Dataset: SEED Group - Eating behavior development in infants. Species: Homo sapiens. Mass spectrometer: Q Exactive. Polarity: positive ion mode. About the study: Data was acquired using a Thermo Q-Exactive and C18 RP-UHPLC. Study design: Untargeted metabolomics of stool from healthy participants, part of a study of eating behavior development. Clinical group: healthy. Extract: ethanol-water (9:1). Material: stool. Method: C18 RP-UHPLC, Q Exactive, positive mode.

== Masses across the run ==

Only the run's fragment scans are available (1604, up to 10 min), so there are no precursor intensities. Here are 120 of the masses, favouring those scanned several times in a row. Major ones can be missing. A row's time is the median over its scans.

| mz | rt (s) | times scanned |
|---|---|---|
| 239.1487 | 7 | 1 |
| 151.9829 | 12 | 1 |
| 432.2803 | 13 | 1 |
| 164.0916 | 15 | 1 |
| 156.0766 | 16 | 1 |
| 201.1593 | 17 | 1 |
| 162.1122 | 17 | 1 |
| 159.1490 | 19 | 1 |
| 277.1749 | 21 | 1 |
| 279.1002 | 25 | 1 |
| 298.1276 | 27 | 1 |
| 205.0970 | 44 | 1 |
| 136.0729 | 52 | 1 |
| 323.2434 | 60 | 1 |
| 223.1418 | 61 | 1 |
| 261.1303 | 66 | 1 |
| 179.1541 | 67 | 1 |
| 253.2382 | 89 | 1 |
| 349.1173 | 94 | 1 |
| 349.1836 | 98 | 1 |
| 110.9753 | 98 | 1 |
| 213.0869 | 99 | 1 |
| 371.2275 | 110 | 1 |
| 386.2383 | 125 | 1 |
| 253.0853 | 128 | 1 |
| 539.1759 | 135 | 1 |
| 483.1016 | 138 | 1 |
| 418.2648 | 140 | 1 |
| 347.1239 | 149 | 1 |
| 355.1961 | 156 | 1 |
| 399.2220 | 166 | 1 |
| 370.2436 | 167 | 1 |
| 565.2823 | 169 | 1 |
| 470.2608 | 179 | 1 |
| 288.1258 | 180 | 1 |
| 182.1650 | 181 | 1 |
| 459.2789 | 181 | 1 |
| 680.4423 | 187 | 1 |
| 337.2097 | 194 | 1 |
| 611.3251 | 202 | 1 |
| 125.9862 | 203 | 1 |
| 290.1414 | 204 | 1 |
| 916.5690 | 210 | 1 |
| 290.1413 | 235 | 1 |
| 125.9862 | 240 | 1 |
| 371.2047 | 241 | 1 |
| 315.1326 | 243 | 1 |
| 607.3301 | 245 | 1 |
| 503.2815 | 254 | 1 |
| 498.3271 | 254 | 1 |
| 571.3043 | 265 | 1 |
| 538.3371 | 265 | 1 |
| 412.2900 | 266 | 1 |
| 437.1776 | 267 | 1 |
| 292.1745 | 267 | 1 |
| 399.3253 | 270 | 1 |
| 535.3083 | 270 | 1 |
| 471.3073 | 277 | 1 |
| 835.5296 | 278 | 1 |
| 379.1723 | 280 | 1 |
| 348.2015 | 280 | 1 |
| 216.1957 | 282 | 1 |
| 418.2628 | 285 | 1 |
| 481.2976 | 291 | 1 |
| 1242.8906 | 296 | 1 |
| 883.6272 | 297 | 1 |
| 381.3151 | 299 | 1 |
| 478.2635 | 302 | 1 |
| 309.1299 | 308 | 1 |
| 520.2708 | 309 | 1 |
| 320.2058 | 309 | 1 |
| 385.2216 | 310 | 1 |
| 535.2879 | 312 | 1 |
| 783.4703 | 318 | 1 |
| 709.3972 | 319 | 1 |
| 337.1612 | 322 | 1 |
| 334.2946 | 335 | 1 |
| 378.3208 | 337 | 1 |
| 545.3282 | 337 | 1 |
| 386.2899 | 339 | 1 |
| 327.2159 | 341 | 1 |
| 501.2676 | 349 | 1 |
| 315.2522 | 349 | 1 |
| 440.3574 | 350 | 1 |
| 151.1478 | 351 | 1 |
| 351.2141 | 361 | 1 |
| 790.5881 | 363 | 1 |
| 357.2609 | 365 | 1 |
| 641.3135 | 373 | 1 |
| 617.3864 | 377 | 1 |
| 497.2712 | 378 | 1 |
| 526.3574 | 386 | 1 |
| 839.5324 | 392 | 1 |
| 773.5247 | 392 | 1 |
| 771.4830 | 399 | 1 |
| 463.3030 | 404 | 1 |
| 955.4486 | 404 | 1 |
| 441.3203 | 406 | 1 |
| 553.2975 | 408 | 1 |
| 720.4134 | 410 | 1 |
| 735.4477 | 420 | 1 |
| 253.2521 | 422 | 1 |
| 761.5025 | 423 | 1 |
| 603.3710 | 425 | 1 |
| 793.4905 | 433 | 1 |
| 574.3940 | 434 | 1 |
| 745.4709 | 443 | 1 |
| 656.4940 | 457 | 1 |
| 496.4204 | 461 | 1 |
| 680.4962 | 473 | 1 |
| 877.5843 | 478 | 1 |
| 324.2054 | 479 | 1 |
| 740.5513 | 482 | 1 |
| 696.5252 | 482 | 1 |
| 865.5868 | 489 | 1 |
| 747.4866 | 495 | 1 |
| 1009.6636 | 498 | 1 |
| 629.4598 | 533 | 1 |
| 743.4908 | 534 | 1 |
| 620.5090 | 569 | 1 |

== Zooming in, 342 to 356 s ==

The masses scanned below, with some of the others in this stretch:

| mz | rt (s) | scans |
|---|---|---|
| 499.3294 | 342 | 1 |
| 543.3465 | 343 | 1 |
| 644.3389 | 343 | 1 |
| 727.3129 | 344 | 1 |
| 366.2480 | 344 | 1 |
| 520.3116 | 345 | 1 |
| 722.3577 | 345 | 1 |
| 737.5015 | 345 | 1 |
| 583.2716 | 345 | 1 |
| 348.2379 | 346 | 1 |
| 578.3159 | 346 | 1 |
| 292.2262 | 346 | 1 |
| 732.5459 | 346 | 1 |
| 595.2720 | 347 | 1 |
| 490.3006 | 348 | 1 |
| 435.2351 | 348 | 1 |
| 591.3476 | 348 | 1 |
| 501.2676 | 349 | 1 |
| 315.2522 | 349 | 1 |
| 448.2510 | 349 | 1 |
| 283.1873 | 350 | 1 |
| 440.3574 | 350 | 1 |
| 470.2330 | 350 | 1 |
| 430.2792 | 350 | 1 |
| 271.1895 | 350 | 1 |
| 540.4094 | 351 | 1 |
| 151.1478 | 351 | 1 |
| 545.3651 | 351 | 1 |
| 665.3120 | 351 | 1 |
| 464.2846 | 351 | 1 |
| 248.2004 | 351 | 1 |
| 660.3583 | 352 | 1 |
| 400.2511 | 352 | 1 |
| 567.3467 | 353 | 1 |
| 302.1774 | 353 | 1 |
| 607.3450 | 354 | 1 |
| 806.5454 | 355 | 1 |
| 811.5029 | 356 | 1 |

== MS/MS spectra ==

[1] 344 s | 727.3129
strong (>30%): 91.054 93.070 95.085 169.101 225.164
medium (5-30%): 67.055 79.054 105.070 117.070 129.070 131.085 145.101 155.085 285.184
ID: Tentative formulas, best first: C30H51N2O18+ 0.87. Assuming C30H51N2O18+: assigned product ions: 285.184 C19H25O2+, 225.164 C17H21+, 169.101 C13H13+, 155.085 C12H11+, 145.101 C11H13+, 131.085 C10H11+, 129.070 C10H9+, 117.070 C9H9+, 105.070 C8H9+, 95.085 C7H11+, 93.070 C7H9+, 91.054 C7H7+, 79.054 C6H7+, 67.055 C5H7+.

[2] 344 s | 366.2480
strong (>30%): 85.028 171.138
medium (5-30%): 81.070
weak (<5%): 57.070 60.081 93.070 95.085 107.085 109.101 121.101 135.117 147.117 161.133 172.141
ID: The ion is C17H36NO7+. Another ion of the same compound would help confirm this. Estimated probability 0.93.
Fragment ions: 60.081 = C3H10N+; 81.070 = C6H9+; 85.028 = C4H5O2+; 95.085 = C7H11+; 121.101 = C9H13+; 171.138 = C10H19O2+

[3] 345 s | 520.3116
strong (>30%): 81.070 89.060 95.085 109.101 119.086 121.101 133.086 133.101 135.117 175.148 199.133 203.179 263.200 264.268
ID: Tentative composition C25H46NO10+. A better scan would help confirm this. Estimated probability 0.71.
Fragment ions: 81.070 = C6H9+; 89.060 = C4H9O2+; 95.085 = C7H11+; 109.101 = C8H13+; 119.086 = C9H11+; 121.101 = C9H13+; 135.117 = C10H15+; 175.148 = C13H19+; 199.133 = C11H19O3+; 203.179 = C15H23+; 263.200 = C17H27O2+; 264.268 = C18H34N+

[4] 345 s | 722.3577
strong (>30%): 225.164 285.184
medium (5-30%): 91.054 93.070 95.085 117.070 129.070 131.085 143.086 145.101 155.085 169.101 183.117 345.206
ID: Tentative formulas, best first: C33H56NO16+ 0.82. The first would be C33H52O16 as [M+NH4]+. Assuming C33H56NO16+: fragments: 345.206 C21H29O4+, 285.184 C19H25O2+, 225.164 C17H21+, 183.117 C14H15+, 169.101 C13H13+, 155.085 C12H11+, 145.101 C11H13+, 143.086 C11H11+, 131.085 C10H11+, 129.070 C10H9+, 117.070 C9H9+, 95.085 C7H11+, 93.070 C7H9+, 91.054 C7H7+.

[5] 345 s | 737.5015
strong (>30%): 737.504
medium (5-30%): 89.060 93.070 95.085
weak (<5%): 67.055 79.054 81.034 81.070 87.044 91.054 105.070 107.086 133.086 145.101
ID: Likely PPG (12), CC(O)COC(C)COC(C)COC(C)COC(C)COC(C)COC(C)COC(C)COC(C)COC(C)COC(C)COC(C)CO (C36H74O13, [M+Na]+). Estimated probability 0.76. Likely class: Organooxygen compounds. Another ion of the same compound would help confirm this.
Fragment ions: 67.055 = C5H7+; 79.054 = C6H7+; 81.034 = C5H5O+; 81.070 = C6H9+; 87.044 = C4H7O2+; 89.060 = C4H9O2+ from *COC(C)CO; 91.054 = C7H7+; 93.070 = C7H9+; 95.085 = C7H11+; 105.070 = C8H9+; 107.086 = C8H11+; 145.101 = C11H13+; 737.504 = C36H74NaO13+ precursor

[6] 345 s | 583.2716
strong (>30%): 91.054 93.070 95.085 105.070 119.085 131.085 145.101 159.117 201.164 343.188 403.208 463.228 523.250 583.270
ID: C27H44NaO12+; most likely C27H44O12 as [M+Na]+. No structure assigned. Another ion of the same compound would help confirm this. Estimated probability 0.84.
Fragment ions: 91.054 = C7H7+; 93.070 = C7H9+; 95.085 = C7H11+; 105.070 = C8H9+; 119.085 = C9H11+; 131.085 = C10H11+; 145.101 = C11H13+; 159.117 = C12H15+; 201.164 = C15H21+; 343.188 = C19H28NaO4+; 403.208 = C21H32NaO6+; 463.228 = C23H36NaO8+; 523.250 = C25H40NaO10+ loss of C2H4O2; 583.270 = C27H44NaO12+ precursor

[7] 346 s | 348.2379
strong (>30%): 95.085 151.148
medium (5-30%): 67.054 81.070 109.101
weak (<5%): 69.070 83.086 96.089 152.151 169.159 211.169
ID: The ion is C17H34NO6+. Estimated probability 1.00.
Fragment ions: 67.054 = C5H7+; 81.070 = C6H9+; 95.085 = C7H11+; 109.101 = C8H13+; 151.148 = C11H19+

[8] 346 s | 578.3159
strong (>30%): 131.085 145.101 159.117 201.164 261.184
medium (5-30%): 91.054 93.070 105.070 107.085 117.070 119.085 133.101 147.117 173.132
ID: Elutes with scan 6, and together they fit one molecule, C27H44O12, as [M+Na]+ there and [M+NH4]+ here. So this ion is probably C27H48NO12+.
Fragment ions: 91.054 = C7H7+; 93.070 = C7H9+; 105.070 = C8H9+; 107.085 = C8H11+; 117.070 = C9H9+; 119.085 = C9H11+; 131.085 = C10H11+; 145.101 = C11H13+; 147.117 = C11H15+; 159.117 = C12H15+; 173.132 = C13H17+; 201.164 = C15H21+; 261.184 = C17H25O2+

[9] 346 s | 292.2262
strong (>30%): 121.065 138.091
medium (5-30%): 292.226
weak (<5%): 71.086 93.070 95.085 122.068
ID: C18H29NO2, seen as [M+H]+. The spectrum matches N-[2-(4-hydroxyphenyl)ethyl]decanamide, N(CCc1ccc(O)cc1)C(=O)CCCCCCCCC (MSI level 2).
Fragment ions: 71.086 = C5H11+ from *CCCCC; 93.070 = C7H9+; 95.085 = C7H11+; 121.065 = C8H9O+ from *CCc1ccc(O)cc1; 138.091 = C8H12NO+ from *NCCc1ccc(O)cc1; 292.226 = C18H30NO2+ precursor

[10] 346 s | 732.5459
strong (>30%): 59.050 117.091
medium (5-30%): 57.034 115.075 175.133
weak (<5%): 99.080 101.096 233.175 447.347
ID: Elutes with scan 5, and together they fit one molecule, C36H74O13, as [M+Na]+ there and [M+NH4]+ here. Best structure, with high confidence: PPG (12), CC(O)COC(C)COC(C)COC(C)COC(C)COC(C)COC(C)COC(C)COC(C)COC(C)COC(C)COC(C)CO (C36H74O13, [M+NH4]+). Estimated probability 0.95. Likely class: Organooxygen compounds.
Fragment ions: 57.034 = C3H5O+; 59.050 = C3H7O+; 115.075 = C6H11O2+; 117.091 = C6H13O2+; 175.133 = C9H19O3+; 233.175 = C12H25O4+
Structure candidates for C36H74O13 [M+NH4]+, most likely first: PPG (12), CC(O)COC(C)COC(C)COC(C)COC(C)COC(C)COC(C)COC(C)COC(C)COC(C)COC(C)COC(C)CO, p=0.95; other, p=0.05

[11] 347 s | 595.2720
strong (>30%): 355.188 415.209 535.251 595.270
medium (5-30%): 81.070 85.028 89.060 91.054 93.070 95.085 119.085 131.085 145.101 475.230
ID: Losses from the precursor: C2H4O2 to 535.251, C6H12O6 to 415.209. By mass alone: 145.101 C11H13+, 131.085 C10H11+, 119.085 C9H11+, 95.085 C7H11+, 93.070 C7H9+, 91.054 C7H7+, 89.060 C4H9O2+, 85.028 C4H5O2+, 81.070 C6H9+. Commonly read as 91.054 (benzyl or tropylium), 89.060 (polyethylene glycol unit), though other structures fit.

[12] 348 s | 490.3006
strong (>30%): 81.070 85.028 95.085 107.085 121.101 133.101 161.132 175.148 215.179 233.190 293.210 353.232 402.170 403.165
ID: C24H44NO9+; most likely C24H40O9 as [M+NH4]+. No structure assigned. Estimated probability 0.80.
Fragment ions: 81.070 = C6H9+; 85.028 = C4H5O2+; 95.085 = C7H11+; 107.085 = C8H11+; 121.101 = C9H13+; 161.132 = C12H17+; 175.148 = C13H19+; 215.179 = C16H23+; 233.190 = C16H25O+; 293.210 = C18H29O3+; 353.232 = C20H33O5+

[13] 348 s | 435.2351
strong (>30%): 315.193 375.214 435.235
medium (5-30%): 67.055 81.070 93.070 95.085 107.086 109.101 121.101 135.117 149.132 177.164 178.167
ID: C22H36NaO7+; most likely C22H36O7 as [M+Na]+. No structure assigned. Estimated probability 0.98.
Fragment ions: 67.055 = C5H7+; 81.070 = C6H9+; 93.070 = C7H9+; 95.085 = C7H11+; 107.086 = C8H11+; 109.101 = C8H13+; 121.101 = C9H13+; 135.117 = C10H15+; 149.132 = C11H17+; 177.164 = C13H21+; 315.193 = C18H28NaO3+; 375.214 = C20H32NaO5+ loss of C2H4O2; 435.235 = C22H36NaO7+ precursor

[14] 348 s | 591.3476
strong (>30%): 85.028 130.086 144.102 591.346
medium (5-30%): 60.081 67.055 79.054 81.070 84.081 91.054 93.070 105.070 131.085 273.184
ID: By mass alone: 144.102 C7H14NO2+, 131.085 C10H11+, 130.086 C6H12NO2+, 105.070 C8H9+, 93.070 C7H9+, 91.054 C7H7+, 85.028 C4H5O2+, 84.081 C5H10N+, 81.070 C6H9+, 79.054 C6H7+, 67.055 C5H7+, 60.081 C3H10N+. Commonly read as 91.054 (benzyl or tropylium), 85.028 (the acylcarnitine marker), 84.081 (lysine or pipecolate immonium), though other structures fit. Tentative formulas, best first: C28H51N2O11+ 0.50.

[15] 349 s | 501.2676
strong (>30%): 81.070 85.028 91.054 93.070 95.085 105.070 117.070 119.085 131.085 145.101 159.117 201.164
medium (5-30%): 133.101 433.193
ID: Tentative composition C25H41O10+. Estimated probability 0.59.
Fragment ions: 81.070 = C6H9+; 85.028 = C4H5O2+; 91.054 = C7H7+; 93.070 = C7H9+; 95.085 = C7H11+; 105.070 = C8H9+; 117.070 = C9H9+; 119.085 = C9H11+; 131.085 = C10H11+; 145.101 = C11H13+; 159.117 = C12H15+; 201.164 = C15H21+

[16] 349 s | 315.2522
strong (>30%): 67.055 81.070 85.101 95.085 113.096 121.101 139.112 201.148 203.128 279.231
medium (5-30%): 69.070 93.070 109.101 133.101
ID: C18H35O4+; most likely C18H34O4 as [M+H]+. No structure assigned. Estimated probability 0.89. Likely class: Fatty Acyls.
Fragment ions: 67.055 = C5H7+; 69.070 = C5H9+; 81.070 = C6H9+; 85.101 = C6H13+; 93.070 = C7H9+; 95.085 = C7H11+; 109.101 = C8H13+; 113.096 = C7H13O+; 121.101 = C9H13+; 139.112 = C9H15O+; 201.148 = C11H21O3+; 203.128 = C10H19O4+; 279.231 = C18H31O2+ loss of 2 H2O

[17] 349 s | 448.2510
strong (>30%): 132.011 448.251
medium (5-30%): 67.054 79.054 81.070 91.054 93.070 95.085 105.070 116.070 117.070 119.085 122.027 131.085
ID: Best formula C25H37NO4S as [M+H]+; not identified further.
Fragment ions: 67.054 = C5H7+; 79.054 = C6H7+; 81.070 = C6H9+; 91.054 = C7H7+; 93.070 = C7H9+; 95.085 = C7H11+; 105.070 = C8H9+; 116.070 = C5H10NO2+; 117.070 = C9H9+; 119.085 = C9H11+; 122.027 = C3H8NO2S+; 131.085 = C10H11+; 132.011 = C4H6NO2S+; 448.251 = C25H38NO4S+ precursor

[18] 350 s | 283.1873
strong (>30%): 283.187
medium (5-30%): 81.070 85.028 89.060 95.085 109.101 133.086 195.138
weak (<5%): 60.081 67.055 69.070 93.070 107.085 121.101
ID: C14H28NaO4+; most likely C14H28O4 as [M+Na]+. No structure assigned. Estimated probability 0.85.
Fragment ions: 67.055 = C5H7+; 69.070 = C5H9+; 81.070 = C6H9+; 85.028 = C4H5O2+; 93.070 = C7H9+; 95.085 = C7H11+; 107.085 = C8H11+; 109.101 = C8H13+; 121.101 = C9H13+; 195.138 = C12H19O2+; 283.187 = C14H28NaO4+ precursor

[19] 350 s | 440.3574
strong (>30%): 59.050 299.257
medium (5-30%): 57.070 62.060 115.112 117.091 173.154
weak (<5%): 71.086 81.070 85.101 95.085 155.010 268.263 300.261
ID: C22H50NO7+; most likely C22H46O7 as [M+NH4]+. No structure assigned. Estimated probability 0.96.
Fragment ions: 57.070 = C4H9+; 59.050 = C3H7O+; 71.086 = C5H11+; 95.085 = C7H11+; 115.112 = C7H15O+; 117.091 = C6H13O2+; 173.154 = C10H21O2+
Structure candidates for C22H46O7 [M+NH4]+, most likely first: CCCCOCC(C)OCC(C)OCC(C)OCC(C)OCC(C)OCC(C)O, p=0.09; CCCCOC(C)COC(C)COC(C)COC(C)COC(C)COC(C)CO, p=0.07; other, p=0.84

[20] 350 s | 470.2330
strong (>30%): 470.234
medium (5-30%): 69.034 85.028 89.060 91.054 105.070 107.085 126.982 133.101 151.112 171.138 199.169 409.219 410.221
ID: Appears at about the same time as scan 17, and together they fit one molecule, C25H37NO4S, as [M+H]+ there and [M+Na]+ here. Without that clue: By mass alone: 171.138 C10H19O2+, 151.112 C10H15O+, 107.085 C8H11+, 105.070 C8H9+, 91.054 C7H7+, 89.060 C4H9O2+, 85.028 C4H5O2+, 69.034 C4H5O+. Commonly read as 91.054 (benzyl or tropylium), 89.060 (polyethylene glycol unit), though other structures fit.

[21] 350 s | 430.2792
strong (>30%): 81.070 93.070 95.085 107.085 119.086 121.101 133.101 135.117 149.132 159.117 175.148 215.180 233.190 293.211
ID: Comes out with scan 13, and together they fit one molecule, C22H36O7, as [M+Na]+ there and [M+NH4]+ here. That would make the ion C22H40NO7+.
Fragment ions: 81.070 = C6H9+; 93.070 = C7H9+; 95.085 = C7H11+; 107.085 = C8H11+; 119.086 = C9H11+; 121.101 = C9H13+; 135.117 = C10H15+; 149.132 = C11H17+; 159.117 = C12H15+; 175.148 = C13H19+; 215.180 = C16H23+; 233.190 = C16H25O+; 293.211 = C18H29O3+

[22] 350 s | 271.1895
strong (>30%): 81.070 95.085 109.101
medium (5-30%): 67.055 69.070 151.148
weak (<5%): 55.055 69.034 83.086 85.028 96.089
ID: C15H27O4+; most likely C15H26O4 as [M+H]+. No structure assigned. Estimated probability 0.90.
Fragment ions: 67.055 = C5H7+; 69.070 = C5H9+; 81.070 = C6H9+; 95.085 = C7H11+; 109.101 = C8H13+; 151.148 = C11H19+

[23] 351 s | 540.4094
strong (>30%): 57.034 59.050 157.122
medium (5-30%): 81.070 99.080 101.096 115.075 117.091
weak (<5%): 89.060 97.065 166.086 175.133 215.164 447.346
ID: C27H58NO9+; most likely C27H54O9 as [M+NH4]+. No structure assigned. Estimated probability 0.89. Likely class: Organooxygen compounds.
Fragment ions: 57.034 = C3H5O+; 59.050 = C3H7O+; 81.070 = C6H9+; 89.060 = C4H9O2+; 99.080 = C6H11O+; 101.096 = C6H13O+; 115.075 = C6H11O2+; 117.091 = C6H13O2+; 157.122 = C9H17O2+; 215.164 = C12H23O3+
Structure candidates for C27H54O9 [M+NH4]+, most likely first: C=CCOCC(C)OCC(C)OCC(C)OCC(C)OCC(C)OCC(C)OCC(C)OCC(C)O (in silico), p=0.19; C=CCOC(C)COC(C)COC(C)COC(C)COC(C)COC(C)COC(C)COC(C)CO (in silico), p=0.03; other, p=0.78

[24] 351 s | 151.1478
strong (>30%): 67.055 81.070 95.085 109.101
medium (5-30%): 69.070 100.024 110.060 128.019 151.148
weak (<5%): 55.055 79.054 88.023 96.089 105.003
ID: The ion is C11H19+. Estimated probability 1.00.
Fragment ions: 67.055 = C5H7+ loss of C6H12; 69.070 = C5H9+ loss of C6H10; 81.070 = C6H9+ loss of C5H10; 95.085 = C7H11+ loss of C4H8; 109.101 = C8H13+ loss of C3H6; 151.148 = C11H19+ precursor

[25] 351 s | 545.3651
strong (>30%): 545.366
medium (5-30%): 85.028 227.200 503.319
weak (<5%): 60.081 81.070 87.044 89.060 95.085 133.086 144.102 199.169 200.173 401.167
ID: Appears at about the same time as scan 23, and the two masses fit one molecule, C27H54O9, as [M+NH4]+ there and [M+Na]+ here. So this ion is probably C27H54NaO9+.
Fragment ions: 81.070 = C6H9+; 85.028 = C4H5O2+; 87.044 = C4H7O2+; 89.060 = C4H9O2+; 95.085 = C7H11+; 199.169 = C12H23O2+; 227.200 = C14H27O2+; 503.319 = C24H48NaO9+ loss of C3H6; 545.366 = C27H54NaO9+ precursor

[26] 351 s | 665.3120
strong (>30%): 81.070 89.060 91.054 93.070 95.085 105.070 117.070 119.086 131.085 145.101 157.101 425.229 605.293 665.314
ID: C32H50NaO13+; most likely C32H50O13 as [M+Na]+. No structure assigned. Another ion of the same compound would help confirm this. Estimated probability 0.86.
Fragment ions: 81.070 = C6H9+; 89.060 = C4H9O2+; 91.054 = C7H7+; 93.070 = C7H9+; 95.085 = C7H11+; 105.070 = C8H9+; 117.070 = C9H9+; 119.086 = C9H11+; 131.085 = C10H11+; 145.101 = C11H13+; 157.101 = C12H13+; 425.229 = C24H34NaO5+; 605.293 = C30H46NaO11+ loss of C2H4O2; 665.314 = C32H50NaO13+ precursor

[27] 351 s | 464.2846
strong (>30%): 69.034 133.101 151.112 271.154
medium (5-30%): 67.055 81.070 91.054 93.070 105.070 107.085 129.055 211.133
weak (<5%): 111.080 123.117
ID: C22H42NO9+; most likely C22H38O9 as [M+NH4]+. No structure assigned. Estimated probability 0.99.
Fragment ions: 67.055 = C5H7+; 69.034 = C4H5O+; 81.070 = C6H9+; 91.054 = C7H7+; 93.070 = C7H9+; 105.070 = C8H9+; 107.085 = C8H11+; 111.080 = C7H11O+; 123.117 = C9H15+; 129.055 = C6H9O3+; 151.112 = C10H15O+; 211.133 = C12H19O3+; 271.154 = C14H23O5+

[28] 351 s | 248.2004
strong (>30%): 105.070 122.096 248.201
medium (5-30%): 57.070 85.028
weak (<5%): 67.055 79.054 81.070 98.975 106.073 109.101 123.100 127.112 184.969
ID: [M+H]+ of C16H25NO; best candidate, uncertain: N-(2-phenylethyl)octanamide, CCCCCCCC(=O)NCCc1ccccc1. Estimated probability 0.56. Likely class: Fatty Acyls.
Fragment ions: 57.070 = C4H9+; 105.070 = C8H9+; 122.096 = C8H12N+; 127.112 = C8H15O+; 248.201 = C16H26NO+ precursor
Structure candidates for C16H25NO [M+H]+, most likely first: N-(2-phenylethyl)octanamide, CCCCCCCC(=O)NCCc1ccccc1, p=0.56; other, p=0.44

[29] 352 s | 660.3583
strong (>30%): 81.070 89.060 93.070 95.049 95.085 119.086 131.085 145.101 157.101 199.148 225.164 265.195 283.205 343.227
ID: Comes out with scan 26, and together they fit one molecule, C32H50O13, as [M+Na]+ there and [M+NH4]+ here. The ion is then C32H54NO13+.
Fragment ions: 81.070 = C6H9+; 89.060 = C4H9O2+; 93.070 = C7H9+; 95.049 = C6H7O+; 95.085 = C7H11+; 119.086 = C9H11+; 131.085 = C10H11+; 145.101 = C11H13+; 157.101 = C12H13+; 199.148 = C15H19+; 225.164 = C17H21+; 265.195 = C20H25+; 283.205 = C20H27O+; 343.227 = C22H31O3+

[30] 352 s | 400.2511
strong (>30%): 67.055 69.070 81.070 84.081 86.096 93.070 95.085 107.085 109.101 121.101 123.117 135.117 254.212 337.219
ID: C21H38NO4S+; most likely C21H37NO4S as [M+H]+. No structure assigned. Estimated probability 0.77.
Fragment ions: 67.055 = C5H7+; 69.070 = C5H9+; 81.070 = C6H9+; 84.081 = C5H10N+; 86.096 = C5H12N+; 93.070 = C7H9+; 95.085 = C7H11+; 107.085 = C8H11+; 109.101 = C8H13+; 121.101 = C9H13+; 123.117 = C9H15+; 135.117 = C10H15+; 254.212 = C15H28NO2+; 337.219 = C20H33O2S+ loss of CH5NO2

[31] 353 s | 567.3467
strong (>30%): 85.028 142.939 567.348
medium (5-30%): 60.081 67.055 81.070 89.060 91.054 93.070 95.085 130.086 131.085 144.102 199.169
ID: Comes out with scan 23, and together they fit one molecule, C27H54O9, as [M+NH4]+ there and [M+2Na-H]+ here. From this scan alone: By mass alone: 144.102 C7H14NO2+, 131.085 C10H11+, 130.086 C6H12NO2+, 95.085 C7H11+, 93.070 C7H9+, 91.054 C7H7+, 89.060 C4H9O2+, 85.028 C4H5O2+, 81.070 C6H9+, 67.055 C5H7+, 60.081 C3H10N+. Commonly read as 85.028 (the acylcarnitine marker), though other structures fit.

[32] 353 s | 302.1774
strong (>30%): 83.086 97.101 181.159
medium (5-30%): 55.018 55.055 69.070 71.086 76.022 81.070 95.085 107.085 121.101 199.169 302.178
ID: C15H28NO3S+; most likely C15H27NO3S as [M+H]+. No structure assigned. Estimated probability 0.76.
Fragment ions: 55.018 = C3H3O+; 55.055 = C4H7+; 69.070 = C5H9+; 71.086 = C5H11+; 76.022 = C2H6NS+; 81.070 = C6H9+; 83.086 = C6H11+; 95.085 = C7H11+; 97.101 = C7H13+; 107.085 = C8H11+; 121.101 = C9H13+; 181.159 = C12H21O+; 199.169 = C12H23O2+; 302.178 = C15H28NO3S+ precursor

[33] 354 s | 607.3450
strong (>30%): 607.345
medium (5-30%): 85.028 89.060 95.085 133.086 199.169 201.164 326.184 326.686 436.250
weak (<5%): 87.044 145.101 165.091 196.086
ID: By mass alone: 145.101 C11H13+, 95.085 C7H11+, 89.060 C4H9O2+, 87.044 C4H7O2+, 85.028 C4H5O2+. Commonly read as 89.060 (polyethylene glycol unit), though other structures fit.

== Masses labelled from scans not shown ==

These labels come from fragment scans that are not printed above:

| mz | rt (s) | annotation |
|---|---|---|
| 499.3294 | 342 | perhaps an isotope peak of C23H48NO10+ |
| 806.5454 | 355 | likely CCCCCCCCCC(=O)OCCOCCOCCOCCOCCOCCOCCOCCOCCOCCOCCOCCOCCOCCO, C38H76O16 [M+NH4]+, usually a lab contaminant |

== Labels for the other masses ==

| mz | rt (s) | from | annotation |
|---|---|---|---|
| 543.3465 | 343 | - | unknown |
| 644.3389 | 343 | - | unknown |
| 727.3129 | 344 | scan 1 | unknown |
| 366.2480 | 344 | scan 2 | probably C17H36NO7+ |
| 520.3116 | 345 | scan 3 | tentatively C25H46NO10+ |
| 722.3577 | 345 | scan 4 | unknown |
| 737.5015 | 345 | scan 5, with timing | probably [M+Na]+ of the molecule that gives 732.5459 (PPG (12)), usually a lab contaminant |
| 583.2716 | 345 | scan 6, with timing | probably [M+Na]+ of the molecule that gives 578.3159 (C27H44O12) |
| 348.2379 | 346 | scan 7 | C17H34NO6+ |
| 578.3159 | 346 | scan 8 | probably C27H44O12 [M+NH4]+ |
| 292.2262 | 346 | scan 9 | putatively N-[2-(4-hydroxyphenyl)ethyl]decanamide, C18H29NO2 [M+H]+ |
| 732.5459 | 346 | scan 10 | PPG (12), C36H74O13 [M+NH4]+, usually a lab contaminant |
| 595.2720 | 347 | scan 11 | unknown |
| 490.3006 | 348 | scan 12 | probably C24H40O9 [M+NH4]+ |
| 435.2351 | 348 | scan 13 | probably C22H36O7 [M+Na]+ |
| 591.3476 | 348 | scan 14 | unknown |
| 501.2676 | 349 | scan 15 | tentatively C25H41O10+ |
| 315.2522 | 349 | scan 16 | probably C18H34O4 [M+H]+ |
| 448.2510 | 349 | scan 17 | probably C25H37NO4S [M+H]+ |
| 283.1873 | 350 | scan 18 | probably C14H28O4 [M+Na]+ |
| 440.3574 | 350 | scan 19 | probably C22H46O7 [M+NH4]+, in a PEG-type series, so probably a contaminant |
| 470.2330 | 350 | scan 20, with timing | probably [M+Na]+ of the molecule that gives 448.2510 (C25H37NO4S) |
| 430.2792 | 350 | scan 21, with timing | probably [M+NH4]+ of the molecule that gives 435.2351 (C22H36O7) |
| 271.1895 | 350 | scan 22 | probably C15H26O4 [M+H]+ |
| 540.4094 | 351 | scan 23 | probably C27H54O9 [M+NH4]+ |
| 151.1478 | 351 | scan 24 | C11H19+ |
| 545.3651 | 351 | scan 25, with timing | probably [M+Na]+ of the molecule that gives 540.4094 (C27H54O9) |
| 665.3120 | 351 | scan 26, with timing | probably [M+Na]+ of the molecule that gives 660.3583 (C32H50O13) |
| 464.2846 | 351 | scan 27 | probably C22H38O9 [M+NH4]+ |
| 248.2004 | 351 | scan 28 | tentatively N-(2-phenylethyl)octanamide, C16H25NO [M+H]+ |
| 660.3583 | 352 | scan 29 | probably C32H50O13 [M+NH4]+ |
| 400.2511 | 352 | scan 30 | probably C21H37NO4S [M+H]+ |
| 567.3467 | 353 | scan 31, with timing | probably [M+2Na-H]+ of the molecule that gives 540.4094 (C27H54O9) |
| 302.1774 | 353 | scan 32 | probably C15H27NO3S [M+H]+ |
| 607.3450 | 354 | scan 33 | unknown |
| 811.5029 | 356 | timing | probably [M+Na]+ of the molecule that gives 806.5454 (C38H76O16), usually a lab contaminant |

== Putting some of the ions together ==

- At 346 s, 2 masses probably come from one molecule, C27H44O12: 578.3159 [M+NH4]+ and 583.2716 [M+Na]+.
- At 346 s, 2 masses probably come from one molecule, PPG (12) (C36H74O13), usually a lab contaminant: 732.5459 [M+NH4]+ and 737.5015 [M+Na]+.
- At 348 s, 2 masses probably come from one molecule, C22H36O7: 435.2351 [M+Na]+ and 430.2792 [M+NH4]+.
- At 349 s, 2 masses probably come from one molecule, C25H37NO4S: 448.2510 [M+H]+ and 470.2330 [M+Na]+.
- At 351 s, 3 masses probably come from one molecule, C27H54O9: 540.4094 [M+NH4]+, 545.3651 [M+Na]+ and 567.3467 [M+2Na-H]+.
- At 352 s, 2 masses probably come from one molecule, C32H50O13: 660.3583 [M+NH4]+ and 665.3120 [M+Na]+.
- At 355 s, 2 masses probably come from one molecule, likely CCCCCCCCCC(=O)OCCOCCOCCOCCOCCOCCOCCOCCOCCOCCOCCOCCOCCOCCO (C38H76O16), usually a lab contaminant: 806.5454 [M+NH4]+ and 811.5029 [M+Na]+.